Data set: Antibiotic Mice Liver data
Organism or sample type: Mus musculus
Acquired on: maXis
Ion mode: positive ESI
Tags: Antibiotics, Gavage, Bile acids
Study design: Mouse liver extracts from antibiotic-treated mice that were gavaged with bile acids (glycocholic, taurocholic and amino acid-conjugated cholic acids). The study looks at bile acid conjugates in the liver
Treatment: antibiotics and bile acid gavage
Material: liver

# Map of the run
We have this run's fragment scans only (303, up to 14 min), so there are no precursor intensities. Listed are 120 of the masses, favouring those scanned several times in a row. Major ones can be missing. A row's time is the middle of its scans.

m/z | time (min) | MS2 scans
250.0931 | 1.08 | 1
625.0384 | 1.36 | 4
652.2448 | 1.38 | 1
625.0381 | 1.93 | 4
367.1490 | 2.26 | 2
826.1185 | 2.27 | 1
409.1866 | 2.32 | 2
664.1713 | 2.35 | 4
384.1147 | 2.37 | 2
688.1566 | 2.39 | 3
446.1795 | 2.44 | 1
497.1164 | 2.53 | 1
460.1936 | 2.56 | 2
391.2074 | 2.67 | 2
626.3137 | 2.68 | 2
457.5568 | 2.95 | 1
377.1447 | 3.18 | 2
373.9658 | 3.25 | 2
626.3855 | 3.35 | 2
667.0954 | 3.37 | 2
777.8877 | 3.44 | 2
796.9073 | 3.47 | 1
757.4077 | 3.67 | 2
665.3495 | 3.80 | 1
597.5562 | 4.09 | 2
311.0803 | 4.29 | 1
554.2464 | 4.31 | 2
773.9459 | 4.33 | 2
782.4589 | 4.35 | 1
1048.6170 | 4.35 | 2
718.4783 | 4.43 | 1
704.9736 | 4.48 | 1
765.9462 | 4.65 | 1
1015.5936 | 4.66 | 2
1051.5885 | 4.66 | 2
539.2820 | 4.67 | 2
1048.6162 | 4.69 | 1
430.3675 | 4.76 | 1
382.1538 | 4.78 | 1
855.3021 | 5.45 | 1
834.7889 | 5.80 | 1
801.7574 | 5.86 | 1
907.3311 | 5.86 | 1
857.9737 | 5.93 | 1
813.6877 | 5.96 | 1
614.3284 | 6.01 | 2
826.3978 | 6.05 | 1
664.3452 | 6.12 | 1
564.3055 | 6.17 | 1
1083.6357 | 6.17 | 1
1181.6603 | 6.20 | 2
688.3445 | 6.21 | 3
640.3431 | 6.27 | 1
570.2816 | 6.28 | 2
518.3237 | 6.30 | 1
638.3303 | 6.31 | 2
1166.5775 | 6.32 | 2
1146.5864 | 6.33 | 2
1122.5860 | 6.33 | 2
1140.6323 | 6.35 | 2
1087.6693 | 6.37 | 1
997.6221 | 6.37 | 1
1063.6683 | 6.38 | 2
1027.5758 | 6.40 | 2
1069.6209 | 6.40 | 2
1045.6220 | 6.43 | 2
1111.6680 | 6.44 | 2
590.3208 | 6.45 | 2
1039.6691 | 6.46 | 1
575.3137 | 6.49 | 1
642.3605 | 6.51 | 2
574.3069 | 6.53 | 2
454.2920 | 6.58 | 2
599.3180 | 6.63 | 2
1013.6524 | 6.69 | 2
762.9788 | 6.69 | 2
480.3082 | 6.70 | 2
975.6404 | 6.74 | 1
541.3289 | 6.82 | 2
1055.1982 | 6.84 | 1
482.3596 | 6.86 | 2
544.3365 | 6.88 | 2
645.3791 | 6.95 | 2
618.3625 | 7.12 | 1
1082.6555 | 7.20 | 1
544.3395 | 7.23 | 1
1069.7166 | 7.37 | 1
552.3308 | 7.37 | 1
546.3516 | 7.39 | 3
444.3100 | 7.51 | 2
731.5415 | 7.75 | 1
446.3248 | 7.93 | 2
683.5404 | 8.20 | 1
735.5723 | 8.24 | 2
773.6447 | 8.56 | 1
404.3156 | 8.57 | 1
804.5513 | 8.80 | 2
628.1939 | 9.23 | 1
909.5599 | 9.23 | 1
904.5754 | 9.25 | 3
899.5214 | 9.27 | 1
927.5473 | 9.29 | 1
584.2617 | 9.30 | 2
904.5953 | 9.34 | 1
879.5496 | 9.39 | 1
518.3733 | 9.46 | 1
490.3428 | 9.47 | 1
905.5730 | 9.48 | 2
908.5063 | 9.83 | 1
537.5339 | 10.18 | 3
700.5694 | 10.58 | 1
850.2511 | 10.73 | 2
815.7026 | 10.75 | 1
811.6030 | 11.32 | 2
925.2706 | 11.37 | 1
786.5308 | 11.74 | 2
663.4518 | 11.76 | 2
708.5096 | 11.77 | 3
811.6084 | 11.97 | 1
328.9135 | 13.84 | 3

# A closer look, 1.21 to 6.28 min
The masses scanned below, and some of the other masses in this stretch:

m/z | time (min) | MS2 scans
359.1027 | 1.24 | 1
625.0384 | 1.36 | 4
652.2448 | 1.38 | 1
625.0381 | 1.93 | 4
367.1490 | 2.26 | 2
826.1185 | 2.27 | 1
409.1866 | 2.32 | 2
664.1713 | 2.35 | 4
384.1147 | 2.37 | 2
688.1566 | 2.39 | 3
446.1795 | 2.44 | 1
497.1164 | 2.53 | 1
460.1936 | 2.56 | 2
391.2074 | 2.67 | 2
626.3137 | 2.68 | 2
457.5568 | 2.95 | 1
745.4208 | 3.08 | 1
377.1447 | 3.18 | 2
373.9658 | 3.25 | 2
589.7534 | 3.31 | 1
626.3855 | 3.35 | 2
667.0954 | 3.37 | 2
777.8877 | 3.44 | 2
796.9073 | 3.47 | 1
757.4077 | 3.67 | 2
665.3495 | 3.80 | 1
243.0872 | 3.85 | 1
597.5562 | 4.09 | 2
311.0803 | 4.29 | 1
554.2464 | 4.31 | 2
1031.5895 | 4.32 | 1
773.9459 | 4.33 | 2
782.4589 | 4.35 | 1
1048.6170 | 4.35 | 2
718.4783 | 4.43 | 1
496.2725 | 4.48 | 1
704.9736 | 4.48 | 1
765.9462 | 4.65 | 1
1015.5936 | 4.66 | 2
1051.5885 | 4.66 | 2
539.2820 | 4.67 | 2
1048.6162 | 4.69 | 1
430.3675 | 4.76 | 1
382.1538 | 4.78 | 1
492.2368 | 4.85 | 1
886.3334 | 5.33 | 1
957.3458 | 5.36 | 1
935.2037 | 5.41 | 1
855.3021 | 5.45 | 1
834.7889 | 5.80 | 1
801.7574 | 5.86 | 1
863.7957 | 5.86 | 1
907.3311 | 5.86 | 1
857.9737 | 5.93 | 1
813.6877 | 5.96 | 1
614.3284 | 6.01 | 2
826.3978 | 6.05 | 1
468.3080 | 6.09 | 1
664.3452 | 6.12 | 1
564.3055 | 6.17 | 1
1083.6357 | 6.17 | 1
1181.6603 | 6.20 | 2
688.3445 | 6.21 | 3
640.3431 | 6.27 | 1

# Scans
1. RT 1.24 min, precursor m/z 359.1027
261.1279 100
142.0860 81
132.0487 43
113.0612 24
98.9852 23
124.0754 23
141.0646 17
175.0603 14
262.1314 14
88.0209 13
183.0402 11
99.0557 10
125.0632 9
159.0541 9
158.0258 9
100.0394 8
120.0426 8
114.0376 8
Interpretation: C11H24N2O7PS+; most likely C11H23N2O7PS as [M+H]+. No structure assigned.

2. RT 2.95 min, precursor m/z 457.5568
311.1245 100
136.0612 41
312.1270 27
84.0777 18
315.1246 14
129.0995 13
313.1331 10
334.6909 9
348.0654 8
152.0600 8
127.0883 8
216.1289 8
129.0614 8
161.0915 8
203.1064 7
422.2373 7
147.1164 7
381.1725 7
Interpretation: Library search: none. Formula: undetermined. Low-mass fragments fit 161.0915 C6H13N2O3+, 147.1164 C11H15+, 136.0612 C5H6N5+. Often a marker: 136.0612 (protonated adenine); isomers are possible.

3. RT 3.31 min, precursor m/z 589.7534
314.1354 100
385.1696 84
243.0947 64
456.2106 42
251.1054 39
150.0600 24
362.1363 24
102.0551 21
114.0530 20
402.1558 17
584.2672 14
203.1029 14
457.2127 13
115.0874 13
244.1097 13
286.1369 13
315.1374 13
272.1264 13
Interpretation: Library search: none. Formula: undetermined. Low-mass fragments fit 102.0551 C4H8NO2+.

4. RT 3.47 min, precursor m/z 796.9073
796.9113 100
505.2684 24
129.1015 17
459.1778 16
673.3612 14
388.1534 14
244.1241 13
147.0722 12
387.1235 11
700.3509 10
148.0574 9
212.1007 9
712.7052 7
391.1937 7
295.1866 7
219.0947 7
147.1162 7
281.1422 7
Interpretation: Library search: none. Formula: undetermined. Low-mass fragments fit 147.1162 C11H15+.

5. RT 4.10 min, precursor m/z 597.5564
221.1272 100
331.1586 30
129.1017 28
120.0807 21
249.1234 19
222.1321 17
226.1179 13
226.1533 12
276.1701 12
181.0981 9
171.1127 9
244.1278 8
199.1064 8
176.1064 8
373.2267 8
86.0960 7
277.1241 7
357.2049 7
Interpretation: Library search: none. Formula candidates: C36H73N2O4+ 0.31. Low-mass fragments fit 171.1127 C8H15N2O2+, 129.1017 C6H13N2O+, 120.0807 C8H10N+, 86.0960 C5H12N+. Often a marker: 120.0807 (phenylalanine immonium); isomers are possible.

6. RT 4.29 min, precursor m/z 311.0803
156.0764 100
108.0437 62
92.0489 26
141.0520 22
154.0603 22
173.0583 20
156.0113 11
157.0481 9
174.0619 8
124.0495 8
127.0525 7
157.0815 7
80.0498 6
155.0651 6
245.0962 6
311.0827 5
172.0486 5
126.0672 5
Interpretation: Tentative: Sulfadimethoxine (C12H14N4O4S, [M+H]+), COc1cc(NS(=O)(=O)c2ccc(N)cc2)nc(OC)n1, or a close isomer. Could also be Sulfadoxine (COc1ncnc(NS(=O)(=O)c2ccc(N)cc2)c1OC).
Assigned peaks: 80.0498: C5H6N+; 92.0489: C6H6N+; 108.0437: C6H6NO+; 124.0495: C5H6N3O+; 141.0520: C5H7N3O2+•; 154.0603: C6H8N3O2+; 156.0113: C6H6NO2S+; 156.0764: C6H10N3O2+; 311.0827: C12H15N4O4S+ (precursor)

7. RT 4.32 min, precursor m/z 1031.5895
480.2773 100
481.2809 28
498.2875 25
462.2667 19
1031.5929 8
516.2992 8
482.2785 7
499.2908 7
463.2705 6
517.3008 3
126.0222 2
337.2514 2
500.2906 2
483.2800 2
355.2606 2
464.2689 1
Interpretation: Composition C52H91N2O14S2+; not identified further. Estimated probability 1.00.
Assigned peaks: 482.2785: C22H44NO8S+; 1031.5929: C52H91N2O14S2+ (precursor)

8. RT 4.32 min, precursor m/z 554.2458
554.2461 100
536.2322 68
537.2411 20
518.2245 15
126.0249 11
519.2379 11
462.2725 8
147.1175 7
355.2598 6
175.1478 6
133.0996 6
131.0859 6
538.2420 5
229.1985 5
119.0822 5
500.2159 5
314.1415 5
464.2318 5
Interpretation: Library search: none. Formula: undetermined. Neutral losses: 2 H2O to 518.2245. Low-mass fragments fit 131.0859 C10H11+.

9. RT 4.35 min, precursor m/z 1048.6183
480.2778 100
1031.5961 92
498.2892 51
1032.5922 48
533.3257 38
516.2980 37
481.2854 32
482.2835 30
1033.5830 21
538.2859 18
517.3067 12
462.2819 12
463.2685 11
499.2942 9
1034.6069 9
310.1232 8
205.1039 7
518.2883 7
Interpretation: Tentatively Taurocholic acid, CC(CCC(=O)NCCS(=O)(=O)O)C1CCC2C3C(O)CC4CC(O)CCC4(C)C3CC(O)C12C or a related isomer (C26H45NO7S, [2M+NH4]+). Another ion of the same compound would help confirm this. Estimated probability 0.67.
Assigned peaks: 205.1039: C13H17S+; 1032.5922: C52H92N2O14S2+•

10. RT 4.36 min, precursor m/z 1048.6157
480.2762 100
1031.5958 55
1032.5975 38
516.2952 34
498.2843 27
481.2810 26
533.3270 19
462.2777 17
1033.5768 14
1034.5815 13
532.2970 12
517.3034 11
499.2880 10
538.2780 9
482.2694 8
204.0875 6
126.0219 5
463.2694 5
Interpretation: Likely Taurocholic acid, CC(CCC(=O)NCCS(=O)(=O)O)C1CCC2C3C(O)CC4CC(O)CCC4(C)C3CC(O)C12C or a close isomer (C26H45NO7S, [2M+NH4]+). Estimated probability 0.71. Class: Steroids and steroid derivatives. Another ion of the same compound would help confirm this.
Assigned peaks: 126.0219: C2H8NO3S+; 204.0875: C9H18NS2+; 1032.5975: C52H92N2O14S2+•

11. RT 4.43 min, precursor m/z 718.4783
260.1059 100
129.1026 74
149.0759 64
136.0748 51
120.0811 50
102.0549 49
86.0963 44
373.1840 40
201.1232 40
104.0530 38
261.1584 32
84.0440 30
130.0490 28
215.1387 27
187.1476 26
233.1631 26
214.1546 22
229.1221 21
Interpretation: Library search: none. Formula: undetermined. Low-mass fragments fit 130.0490 C5H8NO3+, 129.1026 C6H13N2O+, 120.0811 C8H10N+, 102.0549 C4H8NO2+, 86.0963 C5H12N+, 84.0440 C4H6NO+. Often a marker: 120.0811 (phenylalanine immonium), 86.0963 (leucine or isoleucine immonium), 84.0440 (glutamate or glutamine fragment); isomers are possible.

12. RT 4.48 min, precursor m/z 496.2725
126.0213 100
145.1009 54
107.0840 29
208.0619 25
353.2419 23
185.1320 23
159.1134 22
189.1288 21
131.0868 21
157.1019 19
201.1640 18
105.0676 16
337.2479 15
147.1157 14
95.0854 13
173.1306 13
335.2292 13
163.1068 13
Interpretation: Composition C26H42NO6S+; not identified further. Estimated probability 0.99. Class: Steroids and steroid derivatives.
Assigned peaks: 95.0854: C7H11+; 126.0213: C2H8NO3S+; 145.1009: C11H13+; 147.1157: C11H15+; 185.1320: C14H17+; 201.1640: C15H21+

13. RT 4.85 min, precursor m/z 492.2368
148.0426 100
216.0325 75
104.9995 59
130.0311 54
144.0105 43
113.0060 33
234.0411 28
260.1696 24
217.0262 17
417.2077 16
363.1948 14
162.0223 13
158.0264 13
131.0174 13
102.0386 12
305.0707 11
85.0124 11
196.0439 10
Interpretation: C21H38N3O8S+; most likely C21H37N3O8S as [M+H]+. No structure assigned. Estimated probability 0.93. Class: Carboxylic acids and derivatives.
Assigned peaks: 104.9995: C3H5O2S+; 113.0060: C5H5OS+; 130.0311: C5H8NOS+; 144.0105: C5H6NO2S+; 148.0426: C5H10NO2S+; 158.0264: C6H8NO2S+; 162.0223: C5H8NO3S+; 196.0439: C5H10NO7+; 216.0325: C8H10NO4S+; 363.1948: C16H31N2O5S+; 417.2077: C18H31N3O8+•
Possible structures for C21H37N3O8S [M+H]+ (probability): CCCCCCCCOC(=O)CCSCC(NC(=O)CCC(N)C(=O)O)C(=O)NCC(=O)O (in silico), p=11%; CCCCC(CC)COC(=O)CCSCC(NC(=O)CCC(N)C(=O)O)C(=O)NCC(=O)O (in silico), p=6%; none of these, p=83%

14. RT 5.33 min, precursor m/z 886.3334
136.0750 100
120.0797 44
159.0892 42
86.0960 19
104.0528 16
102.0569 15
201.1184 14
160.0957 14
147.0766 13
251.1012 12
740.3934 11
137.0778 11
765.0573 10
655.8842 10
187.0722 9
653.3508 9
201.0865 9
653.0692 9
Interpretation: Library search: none. Formula: undetermined. Low-mass fragments fit 120.0797 C8H10N+, 86.0960 C5H12N+. Often a marker: 120.0797 (phenylalanine immonium), 86.0960 (leucine or isoleucine immonium); isomers are possible.

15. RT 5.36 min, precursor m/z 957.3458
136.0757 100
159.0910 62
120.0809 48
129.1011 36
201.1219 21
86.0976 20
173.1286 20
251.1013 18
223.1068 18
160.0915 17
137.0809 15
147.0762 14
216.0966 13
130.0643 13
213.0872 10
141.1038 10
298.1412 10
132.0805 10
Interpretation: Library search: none. Formula: undetermined. Low-mass fragments fit 159.0910 C10H11N2+, 147.0762 C5H11N2O3+, 136.0757 C8H10NO+, 132.0805 C9H10N+, 130.0643 C9H8N+, 120.0809 C8H10N+. Often a marker: 159.0910 (tryptophan immonium), 136.0757 (tyrosine immonium), 120.0809 (phenylalanine immonium); isomers are possible.

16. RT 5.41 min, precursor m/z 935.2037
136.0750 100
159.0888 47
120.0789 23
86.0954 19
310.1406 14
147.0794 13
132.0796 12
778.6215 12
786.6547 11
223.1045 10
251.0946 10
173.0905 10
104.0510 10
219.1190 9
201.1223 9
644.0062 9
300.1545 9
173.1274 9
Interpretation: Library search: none. Formula: undetermined. Low-mass fragments fit 86.0954 C5H12N+. Often a marker: 86.0954 (leucine or isoleucine immonium); isomers are possible.

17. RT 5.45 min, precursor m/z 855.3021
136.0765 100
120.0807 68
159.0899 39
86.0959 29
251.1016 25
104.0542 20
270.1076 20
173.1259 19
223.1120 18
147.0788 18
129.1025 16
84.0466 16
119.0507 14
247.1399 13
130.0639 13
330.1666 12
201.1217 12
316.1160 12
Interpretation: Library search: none. Formula: undetermined. Low-mass fragments fit 129.1025 C6H13N2O+, 120.0807 C8H10N+, 86.0959 C5H12N+. Often a marker: 120.0807 (phenylalanine immonium), 86.0959 (leucine or isoleucine immonium); isomers are possible.

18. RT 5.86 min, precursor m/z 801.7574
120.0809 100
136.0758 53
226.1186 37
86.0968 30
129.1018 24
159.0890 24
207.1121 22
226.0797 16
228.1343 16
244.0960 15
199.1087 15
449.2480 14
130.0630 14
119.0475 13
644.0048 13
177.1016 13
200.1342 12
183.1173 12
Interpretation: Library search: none. Formula: undetermined. Low-mass fragments fit 136.0758 C8H10NO+, 129.1018 C6H13N2O+, 120.0809 C8H10N+, 86.0968 C5H12N+. Often a marker: 136.0758 (tyrosine immonium), 120.0809 (phenylalanine immonium); isomers are possible.

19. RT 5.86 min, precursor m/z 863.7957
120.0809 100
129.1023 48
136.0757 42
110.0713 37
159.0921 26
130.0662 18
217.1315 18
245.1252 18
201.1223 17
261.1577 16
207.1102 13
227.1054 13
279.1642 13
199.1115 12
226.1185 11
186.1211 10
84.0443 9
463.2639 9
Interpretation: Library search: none. Formula: undetermined. Low-mass fragments fit 136.0757 C8H10NO+, 129.1023 C6H13N2O+, 120.0809 C8H10N+, 84.0443 C4H6NO+. Often a marker: 136.0757 (tyrosine immonium), 120.0809 (phenylalanine immonium); isomers are possible.

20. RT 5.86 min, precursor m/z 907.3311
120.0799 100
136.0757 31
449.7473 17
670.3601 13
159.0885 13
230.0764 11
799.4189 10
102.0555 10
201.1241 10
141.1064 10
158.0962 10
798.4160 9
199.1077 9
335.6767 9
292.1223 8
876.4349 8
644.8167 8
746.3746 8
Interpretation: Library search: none. Formula: undetermined. Low-mass fragments fit 158.0962 C11H12N+, 136.0757 C8H10NO+, 120.0799 C8H10N+. Often a marker: 136.0757 (tyrosine immonium), 120.0799 (phenylalanine immonium); isomers are possible.

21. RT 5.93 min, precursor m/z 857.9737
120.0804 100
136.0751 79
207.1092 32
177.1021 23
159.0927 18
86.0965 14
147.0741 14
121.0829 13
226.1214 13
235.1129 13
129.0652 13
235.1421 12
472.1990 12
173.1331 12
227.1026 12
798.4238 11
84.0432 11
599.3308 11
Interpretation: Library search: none. Formula: undetermined. Low-mass fragments fit 136.0751 C8H10NO+, 129.0652 C5H9N2O2+, 120.0804 C8H10N+, 86.0965 C5H12N+. Often a marker: 136.0751 (tyrosine immonium), 120.0804 (phenylalanine immonium); isomers are possible.

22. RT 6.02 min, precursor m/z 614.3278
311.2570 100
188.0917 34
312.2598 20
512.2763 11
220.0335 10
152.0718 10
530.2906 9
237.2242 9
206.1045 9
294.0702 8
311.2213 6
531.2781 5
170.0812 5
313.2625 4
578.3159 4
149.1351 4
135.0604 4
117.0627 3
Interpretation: Best ion formula, uncertain: C27H53NO12P+. Estimated probability 0.59.
Assigned peaks: 170.0812: C8H12NO3+; 188.0917: C8H14NO4+; 311.2213: C18H31O4+; 311.2570: C19H35O3+; 512.2763: C26H43NO7P+
Possible structures for C27H52NO12P [M+H]+ (probability): CCCCCCC=CCCCCCCCC(=O)OCC(O)COP(=O)(O)OCCNCC1(O)OCC(O)C(O)C1O (in silico), p=9%; CCCCCCC=CCCCCCCCC(=O)OC(CO)COP(=O)(O)OCCNCC1(O)OCC(O)C(O)C1O (in silico), p=4%; none of these, p=87%

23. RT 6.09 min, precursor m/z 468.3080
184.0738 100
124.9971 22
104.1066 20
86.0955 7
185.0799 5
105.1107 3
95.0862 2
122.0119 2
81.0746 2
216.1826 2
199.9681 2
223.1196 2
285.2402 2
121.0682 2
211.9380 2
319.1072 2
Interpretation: Lipid: LPC 14:0 (C22H46NO7P, [M+H]+). Branching and the place of the chain on the backbone are not determined.
Assigned peaks: 86.0955: C5H12N+; 104.1066: C5H14NO+

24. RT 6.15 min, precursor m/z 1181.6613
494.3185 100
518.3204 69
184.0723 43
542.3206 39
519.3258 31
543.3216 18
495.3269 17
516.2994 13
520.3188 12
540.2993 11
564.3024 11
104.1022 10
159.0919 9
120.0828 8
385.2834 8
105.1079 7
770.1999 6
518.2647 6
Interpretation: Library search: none. Formula: undetermined. Low-mass fragments fit 159.0919 C10H11N2+.

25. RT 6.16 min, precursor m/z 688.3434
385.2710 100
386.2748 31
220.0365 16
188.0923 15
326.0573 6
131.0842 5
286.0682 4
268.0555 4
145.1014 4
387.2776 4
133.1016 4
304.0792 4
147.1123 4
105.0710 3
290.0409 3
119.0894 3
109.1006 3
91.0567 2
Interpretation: Best ion formula, uncertain: C33H55NO12P+. Estimated probability 0.66.
Assigned peaks: 133.1016: C10H13+; 145.1014: C11H13+; 220.0365: C7H11NO5P+; 286.0682: C8H17NO8P+; 326.0573: C17H13NO4P+
Possible structures for C33H54NO12P [M+H]+ (probability): CCC=CCC=CCC=CCC=CCC=CCC=CCCC(=O)OC(CO)COP(=O)(O)OCCNCC1(O)OCC(O)C(O)C1O, p=33%; CCC=CCC=CCC=CCC=CCC=CCC=CCCC(=O)OCC(O)COP(=O)(O)OCCNCC1(O)OCC(O)C(O)C1O, p=14%; none of these, p=53%

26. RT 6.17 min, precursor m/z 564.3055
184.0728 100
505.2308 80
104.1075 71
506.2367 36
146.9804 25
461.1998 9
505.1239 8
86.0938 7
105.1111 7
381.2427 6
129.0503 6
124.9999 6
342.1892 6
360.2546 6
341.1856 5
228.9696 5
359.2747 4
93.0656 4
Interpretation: Composition C28H48NNaO7P+; not identified further. Estimated probability 0.99. Class: Glycerophospholipids.
Assigned peaks: 104.1075: C5H14NO+; 146.9804: C2H5NaO4P+; 381.2427: C25H33O3+; 505.2308: C25H39NaO7P+ (loss of C3H9N)

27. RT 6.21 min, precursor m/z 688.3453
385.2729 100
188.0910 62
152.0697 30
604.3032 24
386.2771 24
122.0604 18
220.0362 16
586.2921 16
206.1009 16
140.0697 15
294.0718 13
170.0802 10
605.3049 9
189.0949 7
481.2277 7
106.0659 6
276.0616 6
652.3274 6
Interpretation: Tentatively CCC=CCC=CCC=CCC=CCC=CCC=CCCC(=O)OC(CO)COP(=O)(O)OCCNCC1(O)OCC(O)C(O)C1O or a related isomer (C33H54NO12P, [M+H]+). Estimated probability 0.51.
Assigned peaks: 122.0604: C7H8NO+; 140.0697: C7H10NO2+; 152.0697: C8H10NO2+; 170.0802: C8H12NO3+; 188.0910: C8H14NO4+; 206.1009: C8H16NO5+; 220.0362: C7H11NO5P+; 276.0616: C10H15NO6P+; 294.0718: C10H17NO7P+; 385.2729: C25H37O3+; 586.2921: C32H45NO7P+; 604.3032: C32H47NO8P+
Possible structures for C33H54NO12P [M+H]+ (probability): CCC=CCC=CCC=CCC=CCC=CCC=CCCC(=O)OC(CO)COP(=O)(O)OCCNCC1(O)OCC(O)C(O)C1O, p=37%; CCC=CCC=CCC=CCC=CCC=CCC=CCCC(=O)OCC(O)COP(=O)(O)OCCNCC1(O)OCC(O)C(O)C1O, p=33%; none of these, p=30%

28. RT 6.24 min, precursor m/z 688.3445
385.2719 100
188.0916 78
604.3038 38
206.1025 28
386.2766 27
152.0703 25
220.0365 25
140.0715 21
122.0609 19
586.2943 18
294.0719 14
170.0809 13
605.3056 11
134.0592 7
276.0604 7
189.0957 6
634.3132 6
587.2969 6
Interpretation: Tentatively CCC=CCC=CCC=CCC=CCC=CCC=CCCC(=O)OC(CO)COP(=O)(O)OCCNCC1(O)OCC(O)C(O)C1O or a related isomer (C33H54NO12P, [M+H]+). Estimated probability 0.51.
Assigned peaks: 134.0592: C8H8NO+; 152.0703: C8H10NO2+; 170.0809: C8H12NO3+; 188.0916: C8H14NO4+; 206.1025: C8H16NO5+; 220.0365: C7H11NO5P+; 294.0719: C10H17NO7P+; 604.3038: C32H47NO8P+; 634.3132: C33H49NO9P+ (loss of 3 H2O)
Possible structures for C33H54NO12P [M+H]+ (probability): CCC=CCC=CCC=CCC=CCC=CCC=CCCC(=O)OC(CO)COP(=O)(O)OCCNCC1(O)OCC(O)C(O)C1O, p=37%; CCC=CCC=CCC=CCC=CCC=CCC=CCCC(=O)OCC(O)COP(=O)(O)OCCNCC1(O)OCC(O)C(O)C1O, p=33%; none of these, p=30%

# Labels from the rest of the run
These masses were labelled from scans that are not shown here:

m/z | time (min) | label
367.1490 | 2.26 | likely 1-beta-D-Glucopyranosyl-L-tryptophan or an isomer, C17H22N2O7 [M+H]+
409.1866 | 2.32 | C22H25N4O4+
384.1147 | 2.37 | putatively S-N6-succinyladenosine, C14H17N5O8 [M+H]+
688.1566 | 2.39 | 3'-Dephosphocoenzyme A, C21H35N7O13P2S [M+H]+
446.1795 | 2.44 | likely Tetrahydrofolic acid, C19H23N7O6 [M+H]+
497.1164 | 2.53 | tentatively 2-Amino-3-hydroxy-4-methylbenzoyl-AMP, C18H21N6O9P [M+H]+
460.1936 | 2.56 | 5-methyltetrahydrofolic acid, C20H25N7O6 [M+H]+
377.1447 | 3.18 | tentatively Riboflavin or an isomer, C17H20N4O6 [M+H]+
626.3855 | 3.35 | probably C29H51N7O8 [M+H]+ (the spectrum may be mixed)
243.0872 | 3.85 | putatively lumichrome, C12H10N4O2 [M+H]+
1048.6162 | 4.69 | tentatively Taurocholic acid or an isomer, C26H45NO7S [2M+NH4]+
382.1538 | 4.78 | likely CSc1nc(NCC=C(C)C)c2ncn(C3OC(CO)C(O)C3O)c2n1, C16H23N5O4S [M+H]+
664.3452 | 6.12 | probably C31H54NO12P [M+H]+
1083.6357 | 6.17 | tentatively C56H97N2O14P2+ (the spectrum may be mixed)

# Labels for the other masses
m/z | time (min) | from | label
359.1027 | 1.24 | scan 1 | probably C11H23N2O7PS [M+H]+
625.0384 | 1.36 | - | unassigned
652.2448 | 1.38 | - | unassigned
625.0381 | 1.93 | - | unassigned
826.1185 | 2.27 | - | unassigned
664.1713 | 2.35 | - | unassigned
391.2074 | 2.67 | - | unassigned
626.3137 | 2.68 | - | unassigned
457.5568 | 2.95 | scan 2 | unassigned
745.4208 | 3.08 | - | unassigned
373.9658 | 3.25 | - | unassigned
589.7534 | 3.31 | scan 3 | unassigned
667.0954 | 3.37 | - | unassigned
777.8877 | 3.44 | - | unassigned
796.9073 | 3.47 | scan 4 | unassigned
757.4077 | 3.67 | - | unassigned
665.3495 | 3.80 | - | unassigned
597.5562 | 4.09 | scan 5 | unassigned
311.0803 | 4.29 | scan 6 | tentatively Sulfadimethoxine or an isomer, C12H14N4O4S [M+H]+, often an added standard
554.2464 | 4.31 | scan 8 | unassigned
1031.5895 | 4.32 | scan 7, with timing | probably [2M+H]+ of the molecule that gives 1048.6170 (likely Taurocholic acid or an isomer)
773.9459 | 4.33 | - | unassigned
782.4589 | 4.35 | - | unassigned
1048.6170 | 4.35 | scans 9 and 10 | likely Taurocholic acid or an isomer, C26H45NO7S [2M+NH4]+
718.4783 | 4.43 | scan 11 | unassigned
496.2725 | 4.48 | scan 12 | C26H42NO6S+
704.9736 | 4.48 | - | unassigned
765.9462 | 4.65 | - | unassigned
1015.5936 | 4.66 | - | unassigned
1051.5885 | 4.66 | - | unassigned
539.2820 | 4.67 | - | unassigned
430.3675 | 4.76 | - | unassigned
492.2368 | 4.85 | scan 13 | probably C21H37N3O8S [M+H]+
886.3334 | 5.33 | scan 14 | unassigned
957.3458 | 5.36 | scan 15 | unassigned
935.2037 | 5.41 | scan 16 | unassigned
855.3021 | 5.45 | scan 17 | unassigned
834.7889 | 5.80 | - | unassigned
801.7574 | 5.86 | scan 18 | unassigned
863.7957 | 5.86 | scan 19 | unassigned
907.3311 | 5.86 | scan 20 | unassigned
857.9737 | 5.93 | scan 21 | unassigned
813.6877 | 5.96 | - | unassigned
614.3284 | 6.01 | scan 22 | tentatively C27H53NO12P+
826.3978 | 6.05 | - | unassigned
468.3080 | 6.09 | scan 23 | LPC 14:0, C22H46NO7P [M+H]+
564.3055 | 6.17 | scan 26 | C28H48NNaO7P+
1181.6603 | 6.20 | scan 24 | unassigned
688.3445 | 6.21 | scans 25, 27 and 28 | tentatively CCC=CCC=CCC=CCC=CCC=CCC=CCCC(=O)OC(CO)COP(=O)(O)OCCNCC1(O)OCC(O)C(O)C1O or an isomer, C33H54NO12P [M+H]+
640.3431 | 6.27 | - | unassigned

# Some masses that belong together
- At 4.35 min, 2 masses probably come from one molecule, likely Taurocholic acid or an isomer (C26H45NO7S): 1048.6170 [2M+NH4]+ and 1031.5895 [2M+H]+.